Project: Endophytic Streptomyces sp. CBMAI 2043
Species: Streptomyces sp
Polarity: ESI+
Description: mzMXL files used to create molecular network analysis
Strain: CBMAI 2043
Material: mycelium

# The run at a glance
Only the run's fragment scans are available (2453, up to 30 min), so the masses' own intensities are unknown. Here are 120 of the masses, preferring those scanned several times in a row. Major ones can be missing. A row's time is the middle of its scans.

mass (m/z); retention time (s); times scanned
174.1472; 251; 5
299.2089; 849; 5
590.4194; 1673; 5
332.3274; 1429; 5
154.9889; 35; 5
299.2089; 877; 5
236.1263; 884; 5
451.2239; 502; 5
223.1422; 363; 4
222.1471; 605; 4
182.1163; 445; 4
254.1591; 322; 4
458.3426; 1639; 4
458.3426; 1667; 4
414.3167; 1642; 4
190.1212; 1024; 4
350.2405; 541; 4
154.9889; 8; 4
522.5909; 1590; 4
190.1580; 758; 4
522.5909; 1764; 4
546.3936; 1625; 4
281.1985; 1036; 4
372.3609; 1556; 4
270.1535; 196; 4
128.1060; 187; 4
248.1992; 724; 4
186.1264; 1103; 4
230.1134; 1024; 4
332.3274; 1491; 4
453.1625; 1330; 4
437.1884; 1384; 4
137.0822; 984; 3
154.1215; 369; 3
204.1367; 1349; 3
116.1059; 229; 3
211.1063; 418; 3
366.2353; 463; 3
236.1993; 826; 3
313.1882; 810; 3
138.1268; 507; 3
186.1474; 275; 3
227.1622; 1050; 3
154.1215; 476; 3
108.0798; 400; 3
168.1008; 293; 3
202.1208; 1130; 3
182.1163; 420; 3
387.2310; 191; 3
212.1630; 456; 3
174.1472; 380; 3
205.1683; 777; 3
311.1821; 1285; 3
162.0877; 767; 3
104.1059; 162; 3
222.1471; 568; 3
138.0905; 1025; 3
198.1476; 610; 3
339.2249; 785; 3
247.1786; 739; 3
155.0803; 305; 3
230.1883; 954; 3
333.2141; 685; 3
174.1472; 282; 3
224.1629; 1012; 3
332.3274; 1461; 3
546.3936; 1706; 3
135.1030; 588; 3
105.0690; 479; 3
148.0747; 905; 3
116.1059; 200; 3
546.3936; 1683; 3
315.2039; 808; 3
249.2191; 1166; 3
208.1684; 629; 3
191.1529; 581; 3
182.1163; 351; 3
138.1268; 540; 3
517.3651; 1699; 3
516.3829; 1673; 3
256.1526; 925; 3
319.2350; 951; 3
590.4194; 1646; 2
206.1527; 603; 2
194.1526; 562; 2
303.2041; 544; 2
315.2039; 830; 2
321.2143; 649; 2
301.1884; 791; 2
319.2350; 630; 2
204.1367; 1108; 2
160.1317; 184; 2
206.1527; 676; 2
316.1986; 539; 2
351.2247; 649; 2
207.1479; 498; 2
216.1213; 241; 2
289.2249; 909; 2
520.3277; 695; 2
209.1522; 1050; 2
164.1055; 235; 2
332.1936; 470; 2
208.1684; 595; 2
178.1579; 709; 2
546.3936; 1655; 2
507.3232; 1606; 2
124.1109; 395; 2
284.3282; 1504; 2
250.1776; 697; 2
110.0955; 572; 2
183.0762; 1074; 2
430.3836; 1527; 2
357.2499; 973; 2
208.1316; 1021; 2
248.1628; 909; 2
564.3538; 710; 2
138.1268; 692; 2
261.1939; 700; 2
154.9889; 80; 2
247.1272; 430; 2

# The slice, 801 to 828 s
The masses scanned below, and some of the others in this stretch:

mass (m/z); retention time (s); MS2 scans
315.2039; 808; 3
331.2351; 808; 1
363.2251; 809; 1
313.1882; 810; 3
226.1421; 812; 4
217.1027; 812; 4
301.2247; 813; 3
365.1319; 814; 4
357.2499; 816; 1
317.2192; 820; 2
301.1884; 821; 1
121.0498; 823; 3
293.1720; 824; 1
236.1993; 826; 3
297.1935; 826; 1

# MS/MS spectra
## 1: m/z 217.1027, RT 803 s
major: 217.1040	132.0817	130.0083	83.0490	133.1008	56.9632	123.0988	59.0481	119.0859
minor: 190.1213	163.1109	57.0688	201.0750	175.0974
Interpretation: Small ions: 133.1008 C10H13+.

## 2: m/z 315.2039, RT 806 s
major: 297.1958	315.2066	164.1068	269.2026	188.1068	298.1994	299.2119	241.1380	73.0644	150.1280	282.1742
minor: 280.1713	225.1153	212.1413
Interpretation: Likely formula C19H26N2O2 ([M+H]+, ion C19H27N2O2+). (p = 0.73).
Peaks: 73.0644 C4H9O+ | 150.1280 C10H16N+ | 164.1068 C10H14NO+ | 188.1068 C12H14NO+ | 225.1153 C15H15NO+• | 269.2026 C18H25N2+ (CH2O2 lost) | 280.1713 C19H22NO+ (H2O + NH3 lost) | 282.1742 C18H22N2O+• | 297.1958 C19H25N2O+ (H2O lost) | 315.2066 C19H27N2O2+ (precursor)

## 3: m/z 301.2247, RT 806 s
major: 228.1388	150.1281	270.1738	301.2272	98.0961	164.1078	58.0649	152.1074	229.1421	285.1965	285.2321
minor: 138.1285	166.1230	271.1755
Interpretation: Tentative composition C19H29N2O+. (p = 0.54).
Peaks: 58.0649 C3H8N+ | 98.0961 C6H12N+ | 138.1285 C9H16N+ | 150.1281 C10H16N+ | 152.1074 C9H14NO+ | 164.1078 C10H14NO+ | 166.1230 C10H16NO+ | 228.1388 C15H18NO+ (C4H11N lost) | 285.1965 C18H25N2O+ (CH4 lost) | 301.2272 C19H29N2O+ (precursor)

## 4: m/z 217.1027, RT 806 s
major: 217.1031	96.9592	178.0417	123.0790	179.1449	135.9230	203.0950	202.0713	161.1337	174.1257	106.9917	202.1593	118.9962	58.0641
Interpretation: No annotation.

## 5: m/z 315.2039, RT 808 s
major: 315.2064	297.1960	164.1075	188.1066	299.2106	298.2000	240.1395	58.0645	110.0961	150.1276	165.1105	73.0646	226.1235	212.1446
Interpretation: Likely formula C19H26N2O2 ([M+H]+, ion C19H27N2O2+). (p = 0.72).
Peaks: 58.0645 C3H8N+ | 73.0646 C4H9O+ | 110.0961 C7H12N+ | 150.1276 C10H16N+ | 164.1075 C10H14NO+ | 188.1066 C12H14NO+ | 212.1446 C15H18N+ | 226.1235 C15H16NO+ (C4H11NO lost) | 240.1395 C16H18NO+ (C3H9NO lost) | 297.1960 C19H25N2O+ (H2O lost) | 315.2064 C19H27N2O2+ (precursor)

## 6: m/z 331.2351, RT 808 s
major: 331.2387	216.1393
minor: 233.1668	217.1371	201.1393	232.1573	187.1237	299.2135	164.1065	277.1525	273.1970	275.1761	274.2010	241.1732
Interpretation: Tentative composition C20H31N2O2+. (p = 0.85).
Peaks: 164.1065 C10H14NO+ | 187.1237 C12H15N2+ | 201.1393 C13H17N2+ | 216.1393 C14H18NO+ | 232.1573 C14H20N2O+• | 273.1970 C17H25N2O+ (C3H6O lost) | 275.1761 C16H23N2O2+ (C4H8 lost) | 299.2135 C19H27N2O+ (CH4O lost) | 331.2387 C20H31N2O2+ (precursor)

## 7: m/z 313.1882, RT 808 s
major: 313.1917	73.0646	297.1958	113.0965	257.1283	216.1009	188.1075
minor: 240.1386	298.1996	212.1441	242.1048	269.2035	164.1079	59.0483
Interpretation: Precursor loses C4H8 to 257.1283. Tentative formulas, best first: C19H25N2O2+, score 0.71. Top candidate: [M+H]+ of C19H24N2O2. Assuming C19H25N2O2+: fragments: 257.1283 C15H17N2O2+, 240.1386 C16H18NO+, 216.1009 C13H14NO2+, 212.1441 C15H18N+, 188.1075 C12H14NO+, 164.1079 C10H14NO+, 113.0965 C7H13O+, 73.0646 C4H9O+, 59.0483 C3H7O+.

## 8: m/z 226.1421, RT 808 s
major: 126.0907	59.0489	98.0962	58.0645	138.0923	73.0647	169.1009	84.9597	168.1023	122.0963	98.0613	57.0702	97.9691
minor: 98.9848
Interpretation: Composition C12H20NO3+; not identified further. (p = 0.98).
Peaks: 57.0702 C4H9+ | 58.0645 C3H8N+ | 59.0489 C3H7O+ | 73.0647 C4H9O+ | 98.0962 C6H12N+ | 122.0963 C8H12N+ | 126.0907 C7H12NO+ | 138.0923 C8H12NO+ (C4H8O2 lost) | 168.1023 C9H14NO2+ (C3H6O lost)

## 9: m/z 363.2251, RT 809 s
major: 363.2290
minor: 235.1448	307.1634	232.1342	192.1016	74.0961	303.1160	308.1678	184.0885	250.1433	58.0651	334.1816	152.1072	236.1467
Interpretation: Small ions: 152.1072 C9H14NO+, 74.0961 C4H12N+, 58.0651 C3H8N+.

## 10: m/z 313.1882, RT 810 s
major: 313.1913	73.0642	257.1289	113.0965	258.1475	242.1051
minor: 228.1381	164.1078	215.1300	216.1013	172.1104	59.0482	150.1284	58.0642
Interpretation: Tentative composition C19H25N2O2+. (p = 0.57).
Peaks: 58.0642 C3H8N+ | 59.0482 C3H7O+ | 73.0642 C4H9O+ | 113.0965 C7H13O+ | 150.1284 C10H16N+ | 164.1078 C10H14NO+ | 215.1300 C14H17NO+• | 216.1013 C13H14NO2+ (C6H11N lost) | 228.1381 C15H18NO+ (C4H7NO lost) | 242.1051 C14H14N2O2+• | 257.1289 C15H17N2O2+ (C4H8 lost) | 313.1913 C19H25N2O2+ (precursor)

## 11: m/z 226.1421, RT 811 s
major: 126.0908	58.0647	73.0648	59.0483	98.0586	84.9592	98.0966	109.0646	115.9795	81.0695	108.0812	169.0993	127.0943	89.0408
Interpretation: Composition C12H20NO3+; not identified further. (p = 0.98).
Peaks: 58.0647 C3H8N+ | 59.0483 C3H7O+ | 73.0648 C4H9O+ | 81.0695 C6H9+ | 98.0966 C6H12N+ | 108.0812 C7H10N+ | 109.0646 C7H9O+ | 126.0908 C7H12NO+

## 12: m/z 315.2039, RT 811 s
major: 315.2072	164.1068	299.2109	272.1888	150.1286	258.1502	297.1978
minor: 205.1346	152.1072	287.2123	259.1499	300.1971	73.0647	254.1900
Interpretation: Likely formula C19H26N2O2 ([M+H]+, ion C19H27N2O2+). (p = 0.77).
Peaks: 73.0647 C4H9O+ | 150.1286 C10H16N+ | 152.1072 C9H14NO+ | 164.1068 C10H14NO+ | 205.1346 C12H17N2O+ | 254.1900 C18H24N+ (CH3NO2 lost) | 258.1502 C16H20NO2+ (C3H7N lost) | 272.1888 C17H24N2O+• | 287.2123 C18H27N2O+ (CO lost) | 297.1978 C19H25N2O+ (H2O lost) | 315.2072 C19H27N2O2+ (precursor)

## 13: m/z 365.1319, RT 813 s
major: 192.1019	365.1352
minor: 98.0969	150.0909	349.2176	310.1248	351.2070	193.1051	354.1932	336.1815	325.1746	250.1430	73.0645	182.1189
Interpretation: Small ions: 98.0969 C6H12N+. Tentative formulas, best first: C17H21N2O7+, score 0.10.

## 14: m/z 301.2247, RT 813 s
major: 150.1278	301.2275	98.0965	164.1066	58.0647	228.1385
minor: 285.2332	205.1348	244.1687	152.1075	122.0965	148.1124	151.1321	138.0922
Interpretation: Tentative composition C19H29N2O+. (p = 0.66).
Peaks: 58.0647 C3H8N+ | 98.0965 C6H12N+ | 122.0965 C8H12N+ | 138.0922 C8H12NO+ | 148.1124 C10H14N+ | 150.1278 C10H16N+ | 152.1075 C9H14NO+ | 164.1066 C10H14NO+ | 228.1385 C15H18NO+ (C4H11N lost) | 244.1687 C16H22NO+ (C3H7N lost) | 301.2275 C19H29N2O+ (precursor)

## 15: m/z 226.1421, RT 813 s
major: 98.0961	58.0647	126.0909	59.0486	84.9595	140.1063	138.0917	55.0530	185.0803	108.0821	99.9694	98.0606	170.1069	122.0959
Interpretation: Composition C12H20NO3+; not identified further. (p = 0.98).
Peaks: 58.0647 C3H8N+ | 59.0486 C3H7O+ | 98.0606 C5H8NO+ | 98.0961 C6H12N+ | 122.0959 C8H12N+ | 126.0909 C7H12NO+ | 138.0917 C8H12NO+ (C4H8O2 lost) | 140.1063 C8H14NO+ (C4H6O2 lost)

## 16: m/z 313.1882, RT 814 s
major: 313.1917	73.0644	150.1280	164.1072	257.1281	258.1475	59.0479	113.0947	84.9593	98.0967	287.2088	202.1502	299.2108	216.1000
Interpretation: Tentative composition C19H25N2O2+.

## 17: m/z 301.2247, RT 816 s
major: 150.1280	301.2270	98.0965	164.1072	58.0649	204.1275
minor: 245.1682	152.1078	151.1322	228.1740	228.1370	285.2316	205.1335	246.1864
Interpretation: Tentative composition C19H29N2O+. (p = 0.66).
Peaks: 58.0649 C3H8N+ | 98.0965 C6H12N+ | 150.1280 C10H16N+ | 152.1078 C9H14NO+ | 164.1072 C10H14NO+ | 205.1335 C12H17N2O+ (C7H12 lost) | 228.1740 C16H22N+ (C3H7NO lost) | 246.1864 C16H24NO+ (C3H5N lost) | 301.2270 C19H29N2O+ (precursor)

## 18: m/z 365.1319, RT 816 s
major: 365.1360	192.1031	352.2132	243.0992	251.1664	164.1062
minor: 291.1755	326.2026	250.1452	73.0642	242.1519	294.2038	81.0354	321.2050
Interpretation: No annotation.

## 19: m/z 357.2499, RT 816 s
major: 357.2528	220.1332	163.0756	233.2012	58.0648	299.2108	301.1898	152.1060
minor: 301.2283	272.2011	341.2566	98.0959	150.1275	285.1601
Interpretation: Precursor loses C4H8 to 301.1898. Small ions: 150.1275 C10H16N+, 98.0959 C6H12N+, 58.0648 C3H8N+. Tentative formulas, best first: C22H33N2O2+, score 0.36.

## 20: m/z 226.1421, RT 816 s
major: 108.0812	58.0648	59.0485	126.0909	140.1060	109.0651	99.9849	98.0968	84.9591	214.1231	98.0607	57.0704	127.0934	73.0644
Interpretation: Composition C12H20NO3+; not identified further. (p = 0.98).
Peaks: 57.0704 C4H9+ | 58.0648 C3H8N+ | 59.0485 C3H7O+ | 73.0644 C4H9O+ | 98.0607 C5H8NO+ | 98.0968 C6H12N+ | 108.0812 C7H10N+ | 109.0651 C7H9O+ | 126.0909 C7H12NO+

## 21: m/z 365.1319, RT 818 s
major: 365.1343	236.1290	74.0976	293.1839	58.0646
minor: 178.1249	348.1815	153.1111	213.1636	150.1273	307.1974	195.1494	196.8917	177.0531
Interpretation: Small ions: 150.1273 C10H16N+, 58.0646 C3H8N+.

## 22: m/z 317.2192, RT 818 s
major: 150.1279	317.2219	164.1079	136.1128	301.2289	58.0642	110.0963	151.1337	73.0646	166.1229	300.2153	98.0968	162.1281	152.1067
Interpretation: Tentative composition C19H29N2O2+. (p = 0.66).
Peaks: 58.0642 C3H8N+ | 73.0646 C4H9O+ | 98.0968 C6H12N+ | 110.0963 C7H12N+ | 136.1128 C9H14N+ | 150.1279 C10H16N+ | 152.1067 C9H14NO+ | 162.1281 C11H16N+ | 164.1079 C10H14NO+ | 166.1229 C10H16NO+ | 317.2219 C19H29N2O2+ (precursor)

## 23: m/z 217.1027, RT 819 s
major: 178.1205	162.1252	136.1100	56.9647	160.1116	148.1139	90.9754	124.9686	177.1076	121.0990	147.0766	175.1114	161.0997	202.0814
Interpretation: Not annotated.

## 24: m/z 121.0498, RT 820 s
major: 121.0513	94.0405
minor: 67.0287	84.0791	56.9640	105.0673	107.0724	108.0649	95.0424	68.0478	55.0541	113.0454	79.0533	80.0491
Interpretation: Likely formula C5H4N4 ([M+H]+, ion C5H5N4+). The call may need more than this one scan. (p = 0.70).
Structure candidates for C5H4N4 [M+H]+, most likely first: 51% Purine, c1ncc2nc[nH]c2n1 | 49% something else
Peaks: 67.0287 C3H3N2+ (C2H2N2 lost) | 94.0405 C4H4N3+ (HCN lost) | 121.0513 C5H5N4+ (precursor)

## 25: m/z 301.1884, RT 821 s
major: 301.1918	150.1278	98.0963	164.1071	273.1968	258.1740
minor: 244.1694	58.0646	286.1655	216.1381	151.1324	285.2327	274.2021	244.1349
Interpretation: Tentative composition C18H25N2O2+. (p = 0.80).
Peaks: 58.0646 C3H8N+ | 98.0963 C6H12N+ | 150.1278 C10H16N+ | 164.1071 C10H14NO+ | 216.1381 C14H18NO+ (C4H7NO lost) | 244.1694 C16H22NO+ (C2H3NO lost) | 258.1740 C16H22N2O+• | 273.1968 C17H25N2O+ (CO lost) | 301.1918 C18H25N2O2+ (precursor)

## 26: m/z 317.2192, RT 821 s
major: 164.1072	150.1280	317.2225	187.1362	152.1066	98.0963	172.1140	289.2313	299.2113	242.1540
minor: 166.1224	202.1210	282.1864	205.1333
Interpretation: C19H29N2O2+ fits the precursor's mass; [M+H]+ of C19H28N2O2. Structure not assigned.
Peaks: 98.0963 C6H12N+ | 150.1280 C10H16N+ | 152.1066 C9H14NO+ | 164.1072 C10H14NO+ | 166.1224 C10H16NO+ | 187.1362 C13H17N+• | 205.1333 C12H17N2O+ | 242.1540 C16H20NO+ (C3H9NO lost) | 282.1864 C19H24NO+ (H2O + NH3 lost) | 299.2113 C19H27N2O+ (H2O lost) | 317.2225 C19H29N2O2+ (precursor)

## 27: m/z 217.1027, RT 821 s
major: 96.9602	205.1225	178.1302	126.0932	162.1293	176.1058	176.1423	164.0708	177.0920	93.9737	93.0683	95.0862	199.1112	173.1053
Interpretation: Small ions: 95.0862 C7H11+.

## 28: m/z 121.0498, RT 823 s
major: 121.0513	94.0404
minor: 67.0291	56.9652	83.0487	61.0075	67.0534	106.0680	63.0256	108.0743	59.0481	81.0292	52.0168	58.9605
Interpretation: [M+H]+ of C5H4N4; best candidate, uncertain: Purine, c1ncc2nc[nH]c2n1. (p = 0.69).
Structure candidates for C5H4N4 [M+H]+, most likely first: 69% Purine, c1ncc2nc[nH]c2n1 | 3% 2,4,7,8-tetrazabicyclo[4.2.1]nona-1(8),2,4,6(9)-tetraene, C1=NC=Nc2cc1[nH]n2 | 28% something else
Peaks: 67.0291 C3H3N2+ (C2H2N2 lost) | 94.0404 C4H4N3+ (HCN lost) | 121.0513 C5H5N4+ (precursor)

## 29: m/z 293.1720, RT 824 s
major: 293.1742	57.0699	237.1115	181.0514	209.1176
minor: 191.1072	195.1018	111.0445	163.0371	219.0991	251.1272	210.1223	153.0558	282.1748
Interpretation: Precursor loses C3H6 to 251.1272, C4H8 to 237.1115. Small ions: 111.0445 C6H7O2+, 57.0699 C4H9+.

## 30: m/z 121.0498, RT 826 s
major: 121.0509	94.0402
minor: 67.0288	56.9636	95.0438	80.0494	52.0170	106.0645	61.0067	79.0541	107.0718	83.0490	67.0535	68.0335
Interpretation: Tentative composition C5H5N4+. The call may need more than this one scan. (p = 0.83).
Structure candidates for C5H4N4 [M+H]+, most likely first: 51% Purine, c1ncc2nc[nH]c2n1 | 49% something else
Peaks: 67.0288 C3H3N2+ (C2H2N2 lost) | 94.0402 C4H4N3+ (HCN lost) | 121.0509 C5H5N4+ (precursor)

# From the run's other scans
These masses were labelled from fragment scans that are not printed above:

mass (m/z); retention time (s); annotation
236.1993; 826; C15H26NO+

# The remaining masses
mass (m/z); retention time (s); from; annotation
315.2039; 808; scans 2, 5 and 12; probably C19H26N2O2 [M+H]+
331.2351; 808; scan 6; tentatively C20H31N2O2+
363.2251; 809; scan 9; unassigned
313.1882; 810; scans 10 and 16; tentatively C19H25N2O2+
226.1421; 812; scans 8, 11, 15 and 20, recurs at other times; C12H20NO3+ (perhaps background, or a peak's tail)
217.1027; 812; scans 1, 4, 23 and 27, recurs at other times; unassigned (perhaps background, or a peak's tail)
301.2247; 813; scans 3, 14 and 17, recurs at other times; tentatively C19H29N2O+ (perhaps background, or a peak's tail)
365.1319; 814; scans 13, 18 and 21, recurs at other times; unassigned (perhaps background, or a peak's tail)
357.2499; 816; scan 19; unassigned
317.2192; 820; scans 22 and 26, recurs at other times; probably C19H28N2O2 [M+H]+ (perhaps background, or a peak's tail)
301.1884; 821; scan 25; tentatively C18H25N2O2+
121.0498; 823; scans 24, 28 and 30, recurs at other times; tentatively Purine, C5H4N4 [M+H]+ (perhaps background, or a peak's tail)
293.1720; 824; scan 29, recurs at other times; unassigned (perhaps background, or a peak's tail)
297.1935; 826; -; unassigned